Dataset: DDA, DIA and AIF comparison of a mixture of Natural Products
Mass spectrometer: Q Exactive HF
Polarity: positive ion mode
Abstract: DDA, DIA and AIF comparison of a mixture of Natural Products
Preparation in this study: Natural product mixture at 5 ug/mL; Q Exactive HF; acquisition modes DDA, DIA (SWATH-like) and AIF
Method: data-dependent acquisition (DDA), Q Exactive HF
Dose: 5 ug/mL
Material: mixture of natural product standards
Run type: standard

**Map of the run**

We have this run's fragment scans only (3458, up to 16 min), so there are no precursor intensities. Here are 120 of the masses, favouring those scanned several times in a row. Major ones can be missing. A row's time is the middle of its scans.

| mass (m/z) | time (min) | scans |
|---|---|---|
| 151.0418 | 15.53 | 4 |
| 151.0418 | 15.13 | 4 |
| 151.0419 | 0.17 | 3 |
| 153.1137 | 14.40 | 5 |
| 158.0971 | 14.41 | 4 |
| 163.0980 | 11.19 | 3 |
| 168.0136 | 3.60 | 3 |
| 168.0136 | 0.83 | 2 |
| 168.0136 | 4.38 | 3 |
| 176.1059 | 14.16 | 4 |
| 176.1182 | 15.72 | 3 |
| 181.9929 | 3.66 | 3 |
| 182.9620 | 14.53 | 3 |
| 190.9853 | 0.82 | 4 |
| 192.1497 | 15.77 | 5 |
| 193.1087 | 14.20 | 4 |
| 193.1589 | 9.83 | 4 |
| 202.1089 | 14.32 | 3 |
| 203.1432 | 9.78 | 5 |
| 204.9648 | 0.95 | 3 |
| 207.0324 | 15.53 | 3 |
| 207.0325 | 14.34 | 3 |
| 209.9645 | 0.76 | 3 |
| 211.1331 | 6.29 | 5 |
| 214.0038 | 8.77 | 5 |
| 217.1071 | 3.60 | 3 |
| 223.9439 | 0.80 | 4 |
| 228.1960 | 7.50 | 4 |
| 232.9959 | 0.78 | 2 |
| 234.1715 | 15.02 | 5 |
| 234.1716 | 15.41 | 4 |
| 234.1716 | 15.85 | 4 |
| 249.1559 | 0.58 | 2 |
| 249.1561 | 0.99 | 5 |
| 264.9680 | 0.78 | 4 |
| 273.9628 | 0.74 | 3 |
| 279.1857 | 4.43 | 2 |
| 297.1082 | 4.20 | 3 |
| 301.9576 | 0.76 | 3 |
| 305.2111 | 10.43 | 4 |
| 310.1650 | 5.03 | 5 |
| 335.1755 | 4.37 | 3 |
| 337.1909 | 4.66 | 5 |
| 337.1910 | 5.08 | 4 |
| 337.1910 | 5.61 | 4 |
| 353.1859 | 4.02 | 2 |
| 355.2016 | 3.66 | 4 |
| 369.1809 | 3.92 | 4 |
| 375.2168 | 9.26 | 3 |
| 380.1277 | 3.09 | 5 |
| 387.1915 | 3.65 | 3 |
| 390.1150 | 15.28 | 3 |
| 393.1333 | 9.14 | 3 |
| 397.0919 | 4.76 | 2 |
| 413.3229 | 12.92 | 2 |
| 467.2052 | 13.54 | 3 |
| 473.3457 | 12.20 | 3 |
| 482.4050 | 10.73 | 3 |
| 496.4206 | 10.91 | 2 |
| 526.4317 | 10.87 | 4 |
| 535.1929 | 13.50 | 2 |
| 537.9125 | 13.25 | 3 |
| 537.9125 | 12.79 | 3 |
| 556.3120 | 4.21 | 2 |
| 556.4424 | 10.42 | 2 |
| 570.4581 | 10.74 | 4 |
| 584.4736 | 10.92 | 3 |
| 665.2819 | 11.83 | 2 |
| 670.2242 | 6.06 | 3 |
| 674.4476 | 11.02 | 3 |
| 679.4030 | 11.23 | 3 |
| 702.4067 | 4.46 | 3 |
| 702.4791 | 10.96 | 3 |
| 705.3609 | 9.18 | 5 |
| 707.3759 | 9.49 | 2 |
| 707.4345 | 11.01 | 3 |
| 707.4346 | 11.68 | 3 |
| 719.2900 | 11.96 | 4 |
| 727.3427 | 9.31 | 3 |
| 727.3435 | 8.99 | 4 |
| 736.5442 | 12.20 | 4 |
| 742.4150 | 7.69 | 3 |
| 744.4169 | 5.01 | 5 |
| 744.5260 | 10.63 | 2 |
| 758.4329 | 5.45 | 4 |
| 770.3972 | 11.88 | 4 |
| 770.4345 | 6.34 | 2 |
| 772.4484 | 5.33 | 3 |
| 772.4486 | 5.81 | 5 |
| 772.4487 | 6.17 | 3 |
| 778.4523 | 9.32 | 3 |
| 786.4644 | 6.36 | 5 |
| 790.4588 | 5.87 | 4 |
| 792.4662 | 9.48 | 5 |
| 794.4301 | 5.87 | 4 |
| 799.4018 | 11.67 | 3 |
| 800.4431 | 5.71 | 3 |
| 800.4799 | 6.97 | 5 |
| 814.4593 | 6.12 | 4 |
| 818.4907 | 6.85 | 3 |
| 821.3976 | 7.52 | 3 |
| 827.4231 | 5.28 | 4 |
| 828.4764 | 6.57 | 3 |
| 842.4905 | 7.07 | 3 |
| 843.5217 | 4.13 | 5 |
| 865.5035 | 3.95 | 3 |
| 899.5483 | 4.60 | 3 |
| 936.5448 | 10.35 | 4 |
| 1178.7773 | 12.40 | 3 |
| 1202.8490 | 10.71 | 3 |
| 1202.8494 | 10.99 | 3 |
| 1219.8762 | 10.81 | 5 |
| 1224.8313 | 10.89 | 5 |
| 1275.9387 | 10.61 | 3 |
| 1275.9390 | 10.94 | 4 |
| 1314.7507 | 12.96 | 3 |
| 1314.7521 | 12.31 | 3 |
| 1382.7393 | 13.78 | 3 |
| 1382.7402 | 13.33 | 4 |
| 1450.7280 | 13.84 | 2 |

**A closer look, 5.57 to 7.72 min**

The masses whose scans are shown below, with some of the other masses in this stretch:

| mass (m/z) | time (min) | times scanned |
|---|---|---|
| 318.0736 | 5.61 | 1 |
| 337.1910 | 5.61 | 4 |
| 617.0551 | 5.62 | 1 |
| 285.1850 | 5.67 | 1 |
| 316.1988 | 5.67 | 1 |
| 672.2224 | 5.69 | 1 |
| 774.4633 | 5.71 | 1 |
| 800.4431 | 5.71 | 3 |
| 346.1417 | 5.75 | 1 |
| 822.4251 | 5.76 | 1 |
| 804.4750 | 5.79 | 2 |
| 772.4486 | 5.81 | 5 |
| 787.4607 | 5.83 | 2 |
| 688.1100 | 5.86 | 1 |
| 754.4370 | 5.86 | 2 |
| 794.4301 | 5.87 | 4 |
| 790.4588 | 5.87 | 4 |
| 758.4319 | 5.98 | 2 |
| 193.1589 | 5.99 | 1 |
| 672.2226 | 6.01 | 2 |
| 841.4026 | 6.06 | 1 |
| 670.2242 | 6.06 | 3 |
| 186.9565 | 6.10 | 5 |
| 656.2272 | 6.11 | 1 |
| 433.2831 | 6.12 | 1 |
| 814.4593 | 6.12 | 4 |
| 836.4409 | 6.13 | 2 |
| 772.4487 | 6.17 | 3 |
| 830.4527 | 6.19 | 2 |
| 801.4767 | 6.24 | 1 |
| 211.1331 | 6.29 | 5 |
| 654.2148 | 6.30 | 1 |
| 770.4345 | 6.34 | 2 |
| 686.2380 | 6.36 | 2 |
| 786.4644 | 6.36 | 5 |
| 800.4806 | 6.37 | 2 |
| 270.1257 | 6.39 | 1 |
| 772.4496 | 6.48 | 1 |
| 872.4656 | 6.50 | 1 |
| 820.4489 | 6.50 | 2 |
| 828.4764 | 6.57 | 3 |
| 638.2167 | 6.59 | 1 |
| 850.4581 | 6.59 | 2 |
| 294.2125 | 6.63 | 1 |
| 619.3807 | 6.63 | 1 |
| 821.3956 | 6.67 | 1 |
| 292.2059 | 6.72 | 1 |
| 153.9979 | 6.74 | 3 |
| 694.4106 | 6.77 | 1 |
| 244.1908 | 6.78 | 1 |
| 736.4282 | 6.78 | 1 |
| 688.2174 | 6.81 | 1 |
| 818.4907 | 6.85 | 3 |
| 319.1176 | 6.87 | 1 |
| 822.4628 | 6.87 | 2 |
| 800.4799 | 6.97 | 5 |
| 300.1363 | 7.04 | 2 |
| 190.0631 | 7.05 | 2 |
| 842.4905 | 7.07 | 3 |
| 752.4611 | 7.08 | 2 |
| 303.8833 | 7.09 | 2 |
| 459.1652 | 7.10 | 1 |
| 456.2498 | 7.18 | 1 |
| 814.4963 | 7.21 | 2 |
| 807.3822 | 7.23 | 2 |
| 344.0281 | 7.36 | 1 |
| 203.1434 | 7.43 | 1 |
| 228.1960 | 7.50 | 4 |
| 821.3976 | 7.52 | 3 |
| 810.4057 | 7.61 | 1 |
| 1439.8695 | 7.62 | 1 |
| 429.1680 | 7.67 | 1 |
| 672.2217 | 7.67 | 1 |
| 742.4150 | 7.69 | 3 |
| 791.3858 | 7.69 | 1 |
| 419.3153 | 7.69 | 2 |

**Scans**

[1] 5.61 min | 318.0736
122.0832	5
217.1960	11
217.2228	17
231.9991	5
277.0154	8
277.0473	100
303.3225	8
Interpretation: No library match. Ranked ion formulas (unconfirmed): C12H17NO7P+, score 0.10.

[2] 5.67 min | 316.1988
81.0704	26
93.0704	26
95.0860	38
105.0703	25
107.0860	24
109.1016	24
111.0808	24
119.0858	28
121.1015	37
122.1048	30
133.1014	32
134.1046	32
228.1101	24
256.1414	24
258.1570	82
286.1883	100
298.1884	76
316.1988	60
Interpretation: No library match. Formula: undetermined. Precursor loses H2O to 298.1884, CH2O to 286.1883. Fragments with one fitting formula: 133.1014 C10H13+, 121.1015 C9H13+, 119.0858 C9H11+, 111.0808 C7H11O+, 109.1016 C8H13+, 107.0860 C8H11+, 105.0703 C8H9+, 95.0860 C7H11+, 93.0704 C7H9+, 81.0704 C6H9+.

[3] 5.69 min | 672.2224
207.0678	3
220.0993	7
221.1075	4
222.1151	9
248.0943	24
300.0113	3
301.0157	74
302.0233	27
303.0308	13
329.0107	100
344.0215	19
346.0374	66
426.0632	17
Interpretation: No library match. Formula: undetermined.

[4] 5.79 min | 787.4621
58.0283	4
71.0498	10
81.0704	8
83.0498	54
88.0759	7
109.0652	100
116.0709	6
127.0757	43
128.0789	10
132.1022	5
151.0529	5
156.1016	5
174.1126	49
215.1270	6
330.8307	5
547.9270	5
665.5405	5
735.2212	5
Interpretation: Likely formula C39H66N2O14 ([M+H]+, ion C39H67N2O14+).
Fragment ions: m/z 174.1126 C8H16NO3+ | m/z 156.1016 C8H14NO2+ | m/z 132.1022 C6H14NO2+ | m/z 127.0757 C7H11O2+ | m/z 116.0709 C5H10NO2+ | m/z 109.0652 C7H9O+ | m/z 88.0759 C4H10NO+ | m/z 83.0498 C5H7O+ | m/z 81.0704 C6H9+ | m/z 71.0498 C4H7O+ | m/z 58.0283 C2H4NO+

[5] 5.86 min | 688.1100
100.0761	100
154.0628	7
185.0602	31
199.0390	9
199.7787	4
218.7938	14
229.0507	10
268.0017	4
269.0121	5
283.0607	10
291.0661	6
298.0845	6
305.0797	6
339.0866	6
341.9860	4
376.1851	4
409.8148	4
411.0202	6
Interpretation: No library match. Ranked ion formulas (unconfirmed): C31H28Cl2N3O11+, score 0.08. Fragments with one fitting formula: 100.0761 C5H10NO+.

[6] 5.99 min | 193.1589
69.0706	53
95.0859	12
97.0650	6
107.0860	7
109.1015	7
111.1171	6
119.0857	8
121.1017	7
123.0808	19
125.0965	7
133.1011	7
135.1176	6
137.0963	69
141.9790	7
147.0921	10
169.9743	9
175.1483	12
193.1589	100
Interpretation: [M+H]+ of C13H20O; best candidate, uncertain: Ionone, CC(=O)C=CC1C(C)=CCCC1(C)C.
Fragment ions: m/z 193.1589 C13H21O+ precursor | m/z 175.1483 C13H19+ (loss of H2O) | m/z 137.0963 C9H13O+ (loss of C4H8) | m/z 135.1176 C10H15+ (loss of C3H6O) | m/z 133.1011 C10H13+ (loss of C3H8O) | m/z 125.0965 C8H13O+ (loss of C5H8) | m/z 123.0808 C8H11O+ (loss of C5H10) | m/z 121.1017 C9H13+ (loss of C4H8O) | m/z 119.0857 C9H11+ (loss of C4H10O) | m/z 111.1171 C8H15+ (loss of C5H6O) | m/z 109.1015 C8H13+ (loss of C5H8O) | m/z 107.0860 C8H11+ (loss of C5H10O) | m/z 97.0650 C6H9O+ (loss of C7H12) | m/z 95.0859 C7H11+ (loss of C6H10O) | m/z 69.0706 C5H9+
Structure candidates for C13H20O [M+H]+, most likely first: Ionone, CC(=O)C=CC1C(C)=CCCC1(C)C: 0.56 | Cycloionone, CC1=CC=C2C(C)(C)CCCC2(C)O1: 0.06 | none of these: 0.38

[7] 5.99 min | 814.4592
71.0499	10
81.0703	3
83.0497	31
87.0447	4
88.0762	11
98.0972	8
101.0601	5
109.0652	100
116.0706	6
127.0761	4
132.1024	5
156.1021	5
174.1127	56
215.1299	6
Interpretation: Likely formula C41H67NO15 ([M+H]+, ion C41H68NO15+). Likely class: Carboxylic acids and derivatives.
Fragment ions: m/z 174.1127 C8H16NO3+ | m/z 156.1021 C8H14NO2+ | m/z 132.1024 C6H14NO2+ | m/z 127.0761 C7H11O2+ | m/z 116.0706 C5H10NO2+ | m/z 109.0652 C7H9O+ | m/z 101.0601 C5H9O2+ | m/z 98.0972 C6H12N+ | m/z 88.0762 C4H10NO+ | m/z 83.0497 C5H7O+ | m/z 71.0499 C4H7O+
Structure candidates for C41H67NO15 [M+H]+, most likely first: Leucomycin V, 3-acetate 4B-butanoate, CCCC(=O)OC1C(C)OC(OC2C(C)OC(OC3C(CC=O)CC(C)C(O)C=CC=CCC(C)OC(=O)CC(OC(C)=O)C3OC)C(O)C2N(C)C)CC1(C)O: 0.19 | midecamycin, CCC(=O)OC1CC(=O)OC(C)CC=CC=CC(O)C(C)CC(CC=O)C(OC2OC(C)C(OC3CC(C)(O)C(OC(=O)CC)C(C)O3)C(N(C)C)C2O)C1OC: 0.13 | CCCC(=O)OC1C(C)OC(OC2C(C)OC(OC3C(CC=O)CC(C)C(OC(C)=O)C=CC=CCC(C)OC(=O)CC(O)C3OC)C(O)C2N(C)C)CC1(C)O: 0.07 | COC1C(OC(C)=O)CC(=O)OC(C)CC=CC=CC(O)C(C)CC(CC=O)C1OC1OC(C)C(OC2CC(C)(O)C(OC(=O)C(C)C)C(C)O2)C(N(C)C)C1O (in silico): 0.07 | CCCC(=O)OC1(C)CC(OC2C(C)OC(OC3C(CC=O)CC(C)C(O)C=CC=CCC(C)OC(=O)CC(OC(C)=O)C3OC)C(O)C2N(C)C)OC(C)C1O: 0.06 | none of these: 0.48

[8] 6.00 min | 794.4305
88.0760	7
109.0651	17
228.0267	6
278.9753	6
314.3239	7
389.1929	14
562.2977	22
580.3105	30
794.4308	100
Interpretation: [M+Na]+ of C39H65NO14; a weak lead is Leucomycin A5, CCCC(=O)OC1C(C)OC(OC2C(C)OC(OC3C(CC=O)CC(C)C(O)C=CC=CCC(C)OC(=O)CC(O)C3OC)C(O)C2N(C)C)CC1(C)O or something close to it. Likely class: Organooxygen compounds.
Fragment ions: m/z 794.4308 C39H65NNaO14+ precursor | m/z 580.3105 C28H47NNaO10+ | m/z 389.1929 C20H30NaO6+ | m/z 228.0267 C10H7NNaO4+ | m/z 109.0651 C7H9O+ | m/z 88.0760 C4H10NO+
Structure candidates for C39H65NO14 [M+Na]+, most likely first: Leucomycin A5, CCCC(=O)OC1C(C)OC(OC2C(C)OC(OC3C(CC=O)CC(C)C(O)C=CC=CCC(C)OC(=O)CC(O)C3OC)C(O)C2N(C)C)CC1(C)O: 0.42 | COC1C(O)CC(=O)OC(C)CC=CC=CC(O)C(C)CC(CC=O)C1OC1OC(C)C(OC2CC(C)(O)C(OC(=O)C(C)C)C(C)O2)C(N(C)C)C1O (in silico): 0.05 | CCC(=O)OC1C(C)OC(OC2C(C)OC(OC3C(CC=O)CC(C)C(O)C=CC=CCC(C)OC(=O)CC(O)C3OC)C(O)C2N(C)C)CC1(C)OC: 0.05 | none of these: 0.48

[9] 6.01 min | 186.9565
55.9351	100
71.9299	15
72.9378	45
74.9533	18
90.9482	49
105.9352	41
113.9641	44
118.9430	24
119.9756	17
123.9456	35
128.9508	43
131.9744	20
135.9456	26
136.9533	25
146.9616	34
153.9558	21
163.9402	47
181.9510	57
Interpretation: Likely inorganic or metal-containing ion.

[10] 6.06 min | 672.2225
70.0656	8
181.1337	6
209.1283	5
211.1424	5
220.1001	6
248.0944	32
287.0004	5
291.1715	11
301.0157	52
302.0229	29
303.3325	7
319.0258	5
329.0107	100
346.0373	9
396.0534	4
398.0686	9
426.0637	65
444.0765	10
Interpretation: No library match. Formula: undetermined. Fragments with one fitting formula: 70.0656 C4H8N+.

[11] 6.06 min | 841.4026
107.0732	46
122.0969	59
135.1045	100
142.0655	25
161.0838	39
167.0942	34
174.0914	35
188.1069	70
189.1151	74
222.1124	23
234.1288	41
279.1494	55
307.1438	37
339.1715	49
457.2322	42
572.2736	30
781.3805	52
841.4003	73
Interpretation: Likely formula C46H56N4O11 ([M+H]+, ion C46H57N4O11+).
Fragment ions: m/z 841.4003 C46H57N4O11+ precursor | m/z 781.3805 C44H53N4O9+ (loss of C2H4O2) | m/z 572.2736 C30H40N2O9+• | m/z 457.2322 C22H35NO9+• | m/z 339.1715 C20H23N2O3+ | m/z 307.1438 C19H19N2O2+ | m/z 279.1494 C18H19N2O+ | m/z 234.1288 C17H16N+ | m/z 222.1124 C12H16NO3+ | m/z 189.1151 C12H15NO+• | m/z 188.1069 C12H14NO+ | m/z 174.0914 C11H12NO+ | m/z 167.0942 C9H13NO2+• | m/z 161.0838 C10H11NO+• | m/z 142.0655 C10H8N+ | m/z 135.1045 C9H13N+• | m/z 122.0969 C8H12N+ | m/z 107.0732 C7H9N+•
Structure candidates for C46H56N4O11 [M+H]+, most likely first: CCC(=O)C(O)C1CN(C=O)CCc2c([nH]c3ccccc23)C(C(=O)OC)(c2cc3c(cc2OC)N(C)C2C(O)(C(=O)OC)C(OC(C)=O)C4(CC)C=CCN5CCC32C54)C1: 0.14 | CCC1(O)CC2CC(C(=O)OC)(c3cc4c(cc3OC)N(C=O)C3C(O)(C(=O)OC)C(OC(C)=O)C5(CC)C=CCN6CCC43C65)c3[nH]c4ccccc4c3CC[N+]([O-])(C2)C1: 0.06 | CCC1(O)CN2CCc3c([nH]c4ccccc34)C(C(=O)OC)(c3cc4c(cc3OC)N(C)C3C(O)(C(=O)OC)C(OC(C)=O)C5(CC)C=CCN6CCC43C65)CC(C2=O)C1O: 0.05 | none of these: 0.75

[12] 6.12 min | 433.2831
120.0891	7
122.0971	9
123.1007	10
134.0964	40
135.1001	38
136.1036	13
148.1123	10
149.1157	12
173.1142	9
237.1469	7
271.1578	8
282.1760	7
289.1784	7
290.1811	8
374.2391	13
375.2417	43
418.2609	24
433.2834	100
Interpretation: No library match. Formula: undetermined. Fragments with one fitting formula: 148.1123 C10H14N+, 134.0964 C9H12N+, 122.0971 C8H12N+.

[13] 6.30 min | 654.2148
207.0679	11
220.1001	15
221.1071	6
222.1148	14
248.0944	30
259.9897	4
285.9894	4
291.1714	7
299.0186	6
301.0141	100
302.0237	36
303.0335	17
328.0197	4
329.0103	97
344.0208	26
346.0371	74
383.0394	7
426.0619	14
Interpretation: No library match. Ranked ion formulas (unconfirmed): C28H36N3O15+, score 0.56. Top candidate: [M+H]+ of C28H35N3O15. Assuming C28H36N3O15+: assigned ions: 346.0371 C7H12N3O13+, 329.0103 C7H9N2O13+, 291.1714 C16H23N2O3+, 221.1071 C15H13N2+.

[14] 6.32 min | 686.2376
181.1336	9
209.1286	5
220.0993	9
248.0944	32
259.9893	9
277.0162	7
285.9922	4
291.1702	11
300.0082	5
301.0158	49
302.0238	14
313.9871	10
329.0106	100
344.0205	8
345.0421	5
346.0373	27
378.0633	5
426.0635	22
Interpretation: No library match. Ranked ion formulas (unconfirmed): C33H40N3O11S+, score 0.10.

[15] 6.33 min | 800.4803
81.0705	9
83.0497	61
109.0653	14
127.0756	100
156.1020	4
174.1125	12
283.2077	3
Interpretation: Likely formula C41H69NO14 ([M+H]+, ion C41H70NO14+).
Fragment ions: m/z 174.1125 C8H16NO3+ | m/z 156.1020 C8H14NO2+ | m/z 127.0756 C7H11O2+ | m/z 109.0653 C7H9O+ | m/z 83.0497 C5H7O+ | m/z 81.0705 C6H9+
Structure candidates for C41H69NO14 [M+H]+, most likely first: Leucomycin A13, CCCCCC(=O)OC1C(C)OC(OC2C(C)OC(OC3C(CC=O)CC(C)C(O)C=CC=CCC(C)OC(=O)CC(O)C3OC)C(O)C2N(C)C)CC1(C)O: 0.19 | CCC(=O)OC1CC(=O)OC(C)CC=CC=CC(O)C(C)CC(CC)C(OC2OC(C)C(OC3CC(C)(O)C(OC(=O)CC)C(C)O3)C(N(C)C)C2O)C1OC: 0.06 | CCCCCC(=O)OC1(C)CC(OC2C(C)OC(OC3C(CC=O)CC(C)C(O)C=CC=CCC(C)OC(=O)CC(O)C3OC)C(O)C2N(C)C)OC(C)C1O: 0.03 | none of these: 0.72

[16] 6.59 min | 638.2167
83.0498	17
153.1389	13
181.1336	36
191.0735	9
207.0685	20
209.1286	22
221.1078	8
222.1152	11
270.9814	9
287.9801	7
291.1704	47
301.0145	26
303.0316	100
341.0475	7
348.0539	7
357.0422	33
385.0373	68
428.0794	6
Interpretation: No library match. Formula: undetermined. Fragments with one fitting formula: 153.1389 C9H17N2+, 83.0498 C5H7O+.

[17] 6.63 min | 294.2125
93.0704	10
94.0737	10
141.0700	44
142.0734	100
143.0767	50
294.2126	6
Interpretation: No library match. Formula: undetermined. Fragments with one fitting formula: 93.0704 C7H9+.

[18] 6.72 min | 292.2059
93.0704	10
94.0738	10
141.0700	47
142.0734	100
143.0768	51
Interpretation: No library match. Formula: undetermined. Fragments with one fitting formula: 141.0700 C11H9+, 93.0704 C7H9+.

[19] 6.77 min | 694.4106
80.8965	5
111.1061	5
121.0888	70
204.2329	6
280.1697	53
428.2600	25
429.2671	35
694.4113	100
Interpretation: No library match. Ranked ion formulas (unconfirmed): C44H56NO6+, score 0.37.

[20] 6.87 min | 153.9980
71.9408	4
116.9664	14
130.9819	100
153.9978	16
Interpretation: Likely inorganic or metal-containing ion.

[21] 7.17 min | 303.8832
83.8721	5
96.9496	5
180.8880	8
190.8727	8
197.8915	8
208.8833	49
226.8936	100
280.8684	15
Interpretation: Likely inorganic or metal-containing ion.

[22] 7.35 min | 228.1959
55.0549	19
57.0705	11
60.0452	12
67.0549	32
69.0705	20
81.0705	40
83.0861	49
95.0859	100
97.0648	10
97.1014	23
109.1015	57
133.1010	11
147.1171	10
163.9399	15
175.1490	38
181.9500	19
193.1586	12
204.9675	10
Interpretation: The ion is C13H26NO2+.
Fragment ions: m/z 193.1586 C13H21O+ (loss of H2O + NH3) | m/z 175.1490 C13H19+ (loss of 2 H2O + NH3) | m/z 147.1171 C11H15+ | m/z 133.1010 C10H13+ | m/z 109.1015 C8H13+ | m/z 97.1014 C7H13+ | m/z 97.0648 C6H9O+ | m/z 95.0859 C7H11+ | m/z 83.0861 C6H11+ | m/z 81.0705 C6H9+ | m/z 69.0705 C5H9+ | m/z 67.0549 C5H7+ | m/z 60.0452 C2H6NO+ | m/z 57.0705 C4H9+ | m/z 55.0549 C4H7+

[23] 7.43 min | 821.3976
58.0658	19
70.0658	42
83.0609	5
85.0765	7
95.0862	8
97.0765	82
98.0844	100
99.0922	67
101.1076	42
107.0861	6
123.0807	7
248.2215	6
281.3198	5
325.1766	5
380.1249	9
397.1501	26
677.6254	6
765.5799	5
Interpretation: Likely formula C43H56N4O12 ([M+H]+, ion C43H57N4O12+). Likely class: Naphthofurans.
Fragment ions: m/z 380.1249 C20H18N3O5+ | m/z 325.1766 C16H25N2O5+ | m/z 123.0807 C8H11O+ | m/z 107.0861 C8H11+ | m/z 101.1076 C5H13N2+ | m/z 99.0922 C5H11N2+ | m/z 97.0765 C5H9N2+ | m/z 95.0862 C7H11+ | m/z 85.0765 C4H9N2+ | m/z 83.0609 C4H7N2+ | m/z 70.0658 C4H8N+ | m/z 58.0658 C3H8N+
Structure candidates for C43H56N4O12 [M+H]+, most likely first: COC1C=COC2(C)Oc3c(C)c(O)c4c(c3C2=O)C(=O)C(C=NN2CCN(C)CC2)=C(NC(=O)C(C)=CC=CC(C)C(O)C(C)C(O)C(C)C(OC(C)=O)C1C)C4=O: 0.59 | none of these: 0.41

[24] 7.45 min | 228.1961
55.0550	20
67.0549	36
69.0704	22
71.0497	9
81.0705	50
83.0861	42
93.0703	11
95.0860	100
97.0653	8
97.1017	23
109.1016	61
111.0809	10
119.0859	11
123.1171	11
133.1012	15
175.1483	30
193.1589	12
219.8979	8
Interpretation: The ion is C13H26NO2+. Likely class: Fatty Acyls.
Fragment ions: m/z 193.1589 C13H21O+ (loss of H2O + NH3) | m/z 175.1483 C13H19+ (loss of 2 H2O + NH3) | m/z 133.1012 C10H13+ | m/z 123.1171 C9H15+ | m/z 119.0859 C9H11+ | m/z 111.0809 C7H11O+ | m/z 109.1016 C8H13+ | m/z 97.1017 C7H13+ | m/z 97.0653 C6H9O+ | m/z 95.0860 C7H11+ | m/z 93.0703 C7H9+ | m/z 83.0861 C6H11+ | m/z 81.0705 C6H9+ | m/z 71.0497 C4H7O+ | m/z 69.0704 C5H9+ | m/z 67.0549 C5H7+ | m/z 55.0550 C4H7+

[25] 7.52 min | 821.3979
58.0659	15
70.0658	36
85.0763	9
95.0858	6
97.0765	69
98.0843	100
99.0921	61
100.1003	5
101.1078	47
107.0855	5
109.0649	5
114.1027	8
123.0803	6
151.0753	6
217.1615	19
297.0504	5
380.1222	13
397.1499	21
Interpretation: Likely formula C43H56N4O12 ([M+H]+, ion C43H57N4O12+). Likely class: Naphthofurans.
Fragment ions: m/z 397.1499 C19H25O9+ | m/z 380.1222 C17H20N2O8+• | m/z 297.0504 C15H9N2O5+ | m/z 151.0753 C9H11O2+ | m/z 123.0803 C8H11O+ | m/z 114.1027 C5H12N3+ | m/z 109.0649 C7H9O+ | m/z 107.0855 C8H11+ | m/z 101.1078 C5H13N2+ | m/z 99.0921 C5H11N2+ | m/z 97.0765 C5H9N2+ | m/z 95.0858 C7H11+ | m/z 85.0763 C4H9N2+ | m/z 70.0658 C4H8N+ | m/z 58.0659 C3H8N+
Structure candidates for C43H56N4O12 [M+H]+, most likely first: COC1C=COC2(C)Oc3c(C)c(O)c4c(c3C2=O)C(=O)C(C=NN2CCN(C)CC2)=C(NC(=O)C(C)=CC=CC(C)C(O)C(C)C(O)C(C)C(OC(C)=O)C1C)C4=O: 0.60 | none of these: 0.40

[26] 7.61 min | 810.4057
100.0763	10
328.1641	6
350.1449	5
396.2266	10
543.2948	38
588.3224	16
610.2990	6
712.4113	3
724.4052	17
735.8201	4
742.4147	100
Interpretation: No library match. Formula: undetermined. Precursor loses C3H2O3 to 724.4052. Fragments with one fitting formula: 100.0763 C5H10NO+.

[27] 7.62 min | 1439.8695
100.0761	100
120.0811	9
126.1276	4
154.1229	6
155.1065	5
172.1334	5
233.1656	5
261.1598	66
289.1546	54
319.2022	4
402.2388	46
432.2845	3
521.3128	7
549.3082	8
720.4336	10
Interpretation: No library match. Formula: undetermined. Fragments with one fitting formula: 172.1334 C9H18NO2+, 154.1229 C9H16NO+, 120.0811 C8H10N+, 100.0761 C5H10NO+.

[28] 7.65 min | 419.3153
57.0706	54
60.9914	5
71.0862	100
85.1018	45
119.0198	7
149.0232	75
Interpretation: Likely formula C26H42O4 ([M+H]+, ion C26H43O4+). Likely class: Benzene and substituted derivatives.
Fragment ions: m/z 149.0232 C8H5O3+ | m/z 85.1018 C6H13+ | m/z 71.0862 C5H11+ | m/z 60.9914 CHO3+ | m/z 57.0706 C4H9+

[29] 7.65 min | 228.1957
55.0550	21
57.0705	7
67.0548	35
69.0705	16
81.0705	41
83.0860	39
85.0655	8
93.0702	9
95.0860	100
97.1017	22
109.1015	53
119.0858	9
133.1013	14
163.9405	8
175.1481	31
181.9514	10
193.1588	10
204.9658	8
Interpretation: The ion is C13H26NO2+.
Fragment ions: m/z 193.1588 C13H21O+ (loss of H2O + NH3) | m/z 175.1481 C13H19+ (loss of 2 H2O + NH3) | m/z 133.1013 C10H13+ | m/z 119.0858 C9H11+ | m/z 109.1015 C8H13+ | m/z 97.1017 C7H13+ | m/z 95.0860 C7H11+ | m/z 93.0702 C7H9+ | m/z 85.0655 C5H9O+ | m/z 83.0860 C6H11+ | m/z 81.0705 C6H9+ | m/z 69.0705 C5H9+ | m/z 67.0548 C5H7+ | m/z 57.0705 C4H9+ | m/z 55.0550 C4H7+

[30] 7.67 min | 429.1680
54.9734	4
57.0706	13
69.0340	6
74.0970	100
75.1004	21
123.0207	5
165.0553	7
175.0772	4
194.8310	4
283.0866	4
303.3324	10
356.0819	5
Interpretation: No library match. Formula: undetermined. Fragments with one fitting formula: 74.0970 C4H12N+, 69.0340 C4H5O+.

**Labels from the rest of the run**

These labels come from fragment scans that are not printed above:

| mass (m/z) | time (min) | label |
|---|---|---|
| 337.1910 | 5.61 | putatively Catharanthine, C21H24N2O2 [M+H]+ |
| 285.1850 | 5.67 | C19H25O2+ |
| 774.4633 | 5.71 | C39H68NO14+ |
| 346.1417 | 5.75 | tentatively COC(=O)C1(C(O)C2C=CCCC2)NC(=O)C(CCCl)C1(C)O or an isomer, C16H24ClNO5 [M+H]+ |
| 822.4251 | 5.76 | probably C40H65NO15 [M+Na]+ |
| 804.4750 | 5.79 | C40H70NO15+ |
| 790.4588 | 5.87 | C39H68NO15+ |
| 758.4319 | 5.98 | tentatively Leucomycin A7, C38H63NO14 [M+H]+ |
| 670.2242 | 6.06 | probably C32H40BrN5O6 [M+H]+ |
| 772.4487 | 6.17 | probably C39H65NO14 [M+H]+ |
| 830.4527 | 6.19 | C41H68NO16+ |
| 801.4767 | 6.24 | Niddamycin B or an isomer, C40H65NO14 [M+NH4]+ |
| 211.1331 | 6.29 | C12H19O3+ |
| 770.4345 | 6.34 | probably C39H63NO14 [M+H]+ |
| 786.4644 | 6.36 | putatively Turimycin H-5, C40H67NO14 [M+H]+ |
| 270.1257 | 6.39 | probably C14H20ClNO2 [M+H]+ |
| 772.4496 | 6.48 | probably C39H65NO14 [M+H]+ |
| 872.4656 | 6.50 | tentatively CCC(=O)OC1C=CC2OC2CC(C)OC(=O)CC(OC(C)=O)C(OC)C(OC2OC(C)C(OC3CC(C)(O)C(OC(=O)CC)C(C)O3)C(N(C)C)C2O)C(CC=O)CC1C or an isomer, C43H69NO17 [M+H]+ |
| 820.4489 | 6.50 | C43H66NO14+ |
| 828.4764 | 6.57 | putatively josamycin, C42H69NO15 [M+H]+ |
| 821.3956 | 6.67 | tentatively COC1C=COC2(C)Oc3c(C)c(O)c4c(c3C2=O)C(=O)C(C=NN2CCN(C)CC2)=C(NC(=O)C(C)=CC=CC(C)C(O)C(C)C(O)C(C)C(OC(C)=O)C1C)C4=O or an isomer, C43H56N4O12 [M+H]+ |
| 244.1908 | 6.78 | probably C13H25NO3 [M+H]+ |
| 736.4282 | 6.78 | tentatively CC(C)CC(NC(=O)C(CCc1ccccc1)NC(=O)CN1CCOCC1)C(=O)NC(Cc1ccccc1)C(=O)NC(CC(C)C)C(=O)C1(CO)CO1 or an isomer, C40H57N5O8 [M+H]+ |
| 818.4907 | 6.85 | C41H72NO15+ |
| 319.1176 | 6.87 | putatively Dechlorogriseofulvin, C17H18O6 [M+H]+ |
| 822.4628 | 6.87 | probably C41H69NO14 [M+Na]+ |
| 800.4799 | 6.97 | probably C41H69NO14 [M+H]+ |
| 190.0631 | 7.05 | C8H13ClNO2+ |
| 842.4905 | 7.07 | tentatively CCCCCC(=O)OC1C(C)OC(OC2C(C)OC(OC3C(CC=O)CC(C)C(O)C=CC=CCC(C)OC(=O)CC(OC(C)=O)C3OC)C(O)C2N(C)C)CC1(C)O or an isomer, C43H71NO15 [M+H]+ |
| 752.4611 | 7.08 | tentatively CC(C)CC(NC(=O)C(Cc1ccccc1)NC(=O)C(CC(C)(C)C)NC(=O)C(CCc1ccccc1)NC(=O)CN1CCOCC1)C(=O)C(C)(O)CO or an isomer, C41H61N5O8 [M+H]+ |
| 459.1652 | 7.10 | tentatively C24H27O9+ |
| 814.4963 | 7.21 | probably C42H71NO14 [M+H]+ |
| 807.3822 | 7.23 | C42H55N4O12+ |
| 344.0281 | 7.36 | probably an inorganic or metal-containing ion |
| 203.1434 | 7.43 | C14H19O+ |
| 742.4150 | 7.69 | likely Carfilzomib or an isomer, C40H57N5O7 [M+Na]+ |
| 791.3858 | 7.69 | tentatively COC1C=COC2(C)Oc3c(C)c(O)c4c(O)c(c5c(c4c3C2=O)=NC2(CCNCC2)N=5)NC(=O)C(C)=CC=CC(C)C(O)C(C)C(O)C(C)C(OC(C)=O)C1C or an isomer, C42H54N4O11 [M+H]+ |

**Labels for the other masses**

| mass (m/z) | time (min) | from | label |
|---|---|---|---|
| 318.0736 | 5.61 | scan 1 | unknown |
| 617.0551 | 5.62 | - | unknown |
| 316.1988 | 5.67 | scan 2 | unknown |
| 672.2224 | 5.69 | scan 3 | unknown |
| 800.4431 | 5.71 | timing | probably [M+H]+ of the molecule that gives 822.4251 (C40H65NO15) |
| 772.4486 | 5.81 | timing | probably [M+H]+ of the molecule that gives 794.4301 (tentatively Leucomycin A5 or an isomer) |
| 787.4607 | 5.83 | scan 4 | probably C39H66N2O14 [M+H]+ |
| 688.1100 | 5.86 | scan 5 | unknown |
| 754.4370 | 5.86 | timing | probably [M+H-H2O]+ of the molecule that gives 794.4301 (tentatively Leucomycin A5 or an isomer) |
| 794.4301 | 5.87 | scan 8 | tentatively Leucomycin A5 or an isomer, C39H65NO14 [M+Na]+ |
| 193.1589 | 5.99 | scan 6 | tentatively Ionone, C13H20O [M+H]+ |
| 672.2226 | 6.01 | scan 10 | unknown |
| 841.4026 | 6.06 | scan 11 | probably C46H56N4O11 [M+H]+ |
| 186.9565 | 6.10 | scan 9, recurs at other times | probably an inorganic or metal-containing ion (perhaps background, or a peak's tail) |
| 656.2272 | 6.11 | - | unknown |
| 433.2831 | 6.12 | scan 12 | unknown |
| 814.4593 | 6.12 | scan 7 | probably C41H67NO15 [M+H]+ |
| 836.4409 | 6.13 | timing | probably [M+Na]+ of the molecule that gives 814.4593 (C41H67NO15) |
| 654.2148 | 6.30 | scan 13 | unknown |
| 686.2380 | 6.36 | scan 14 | unknown |
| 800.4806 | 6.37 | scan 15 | probably C41H69NO14 [M+H]+ |
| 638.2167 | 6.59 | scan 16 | unknown |
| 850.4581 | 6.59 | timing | probably [M+Na]+ of the molecule that gives 828.4764 (putatively josamycin) |
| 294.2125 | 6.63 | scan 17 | unknown |
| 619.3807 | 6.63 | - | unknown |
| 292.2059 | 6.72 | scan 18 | unknown |
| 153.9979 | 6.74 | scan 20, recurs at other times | probably an inorganic or metal-containing ion (perhaps background, or a peak's tail) |
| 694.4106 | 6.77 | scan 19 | unknown |
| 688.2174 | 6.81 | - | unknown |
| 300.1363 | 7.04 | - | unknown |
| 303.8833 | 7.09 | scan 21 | probably an inorganic or metal-containing ion |
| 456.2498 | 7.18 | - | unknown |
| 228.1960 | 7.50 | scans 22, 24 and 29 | C13H26NO2+ |
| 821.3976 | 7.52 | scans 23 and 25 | probably C43H56N4O12 [M+H]+ |
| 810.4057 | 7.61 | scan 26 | unknown |
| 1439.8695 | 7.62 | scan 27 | unknown |
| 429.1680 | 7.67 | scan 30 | unknown |
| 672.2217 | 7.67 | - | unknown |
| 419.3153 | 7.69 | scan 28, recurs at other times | probably C26H42O4 [M+H]+ (perhaps background, or a peak's tail) |

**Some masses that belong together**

- At 5.76 min, 2 masses probably come from one molecule, C40H65NO15: 822.4251 [M+Na]+ and 800.4431 [M+H]+.
- At 5.87 min, 3 masses probably come from one molecule, tentatively Leucomycin A5 or an isomer (C39H65NO14): 794.4301 [M+Na]+, 772.4486 [M+H]+ and 754.4370 [M+H-H2O]+.
- At 6.12 min, 2 masses probably come from one molecule, C41H67NO15: 814.4593 [M+H]+ and 836.4409 [M+Na]+.
- At 6.57 min, 2 masses probably come from one molecule, putatively josamycin (C42H69NO15): 828.4764 [M+H]+ and 850.4581 [M+Na]+.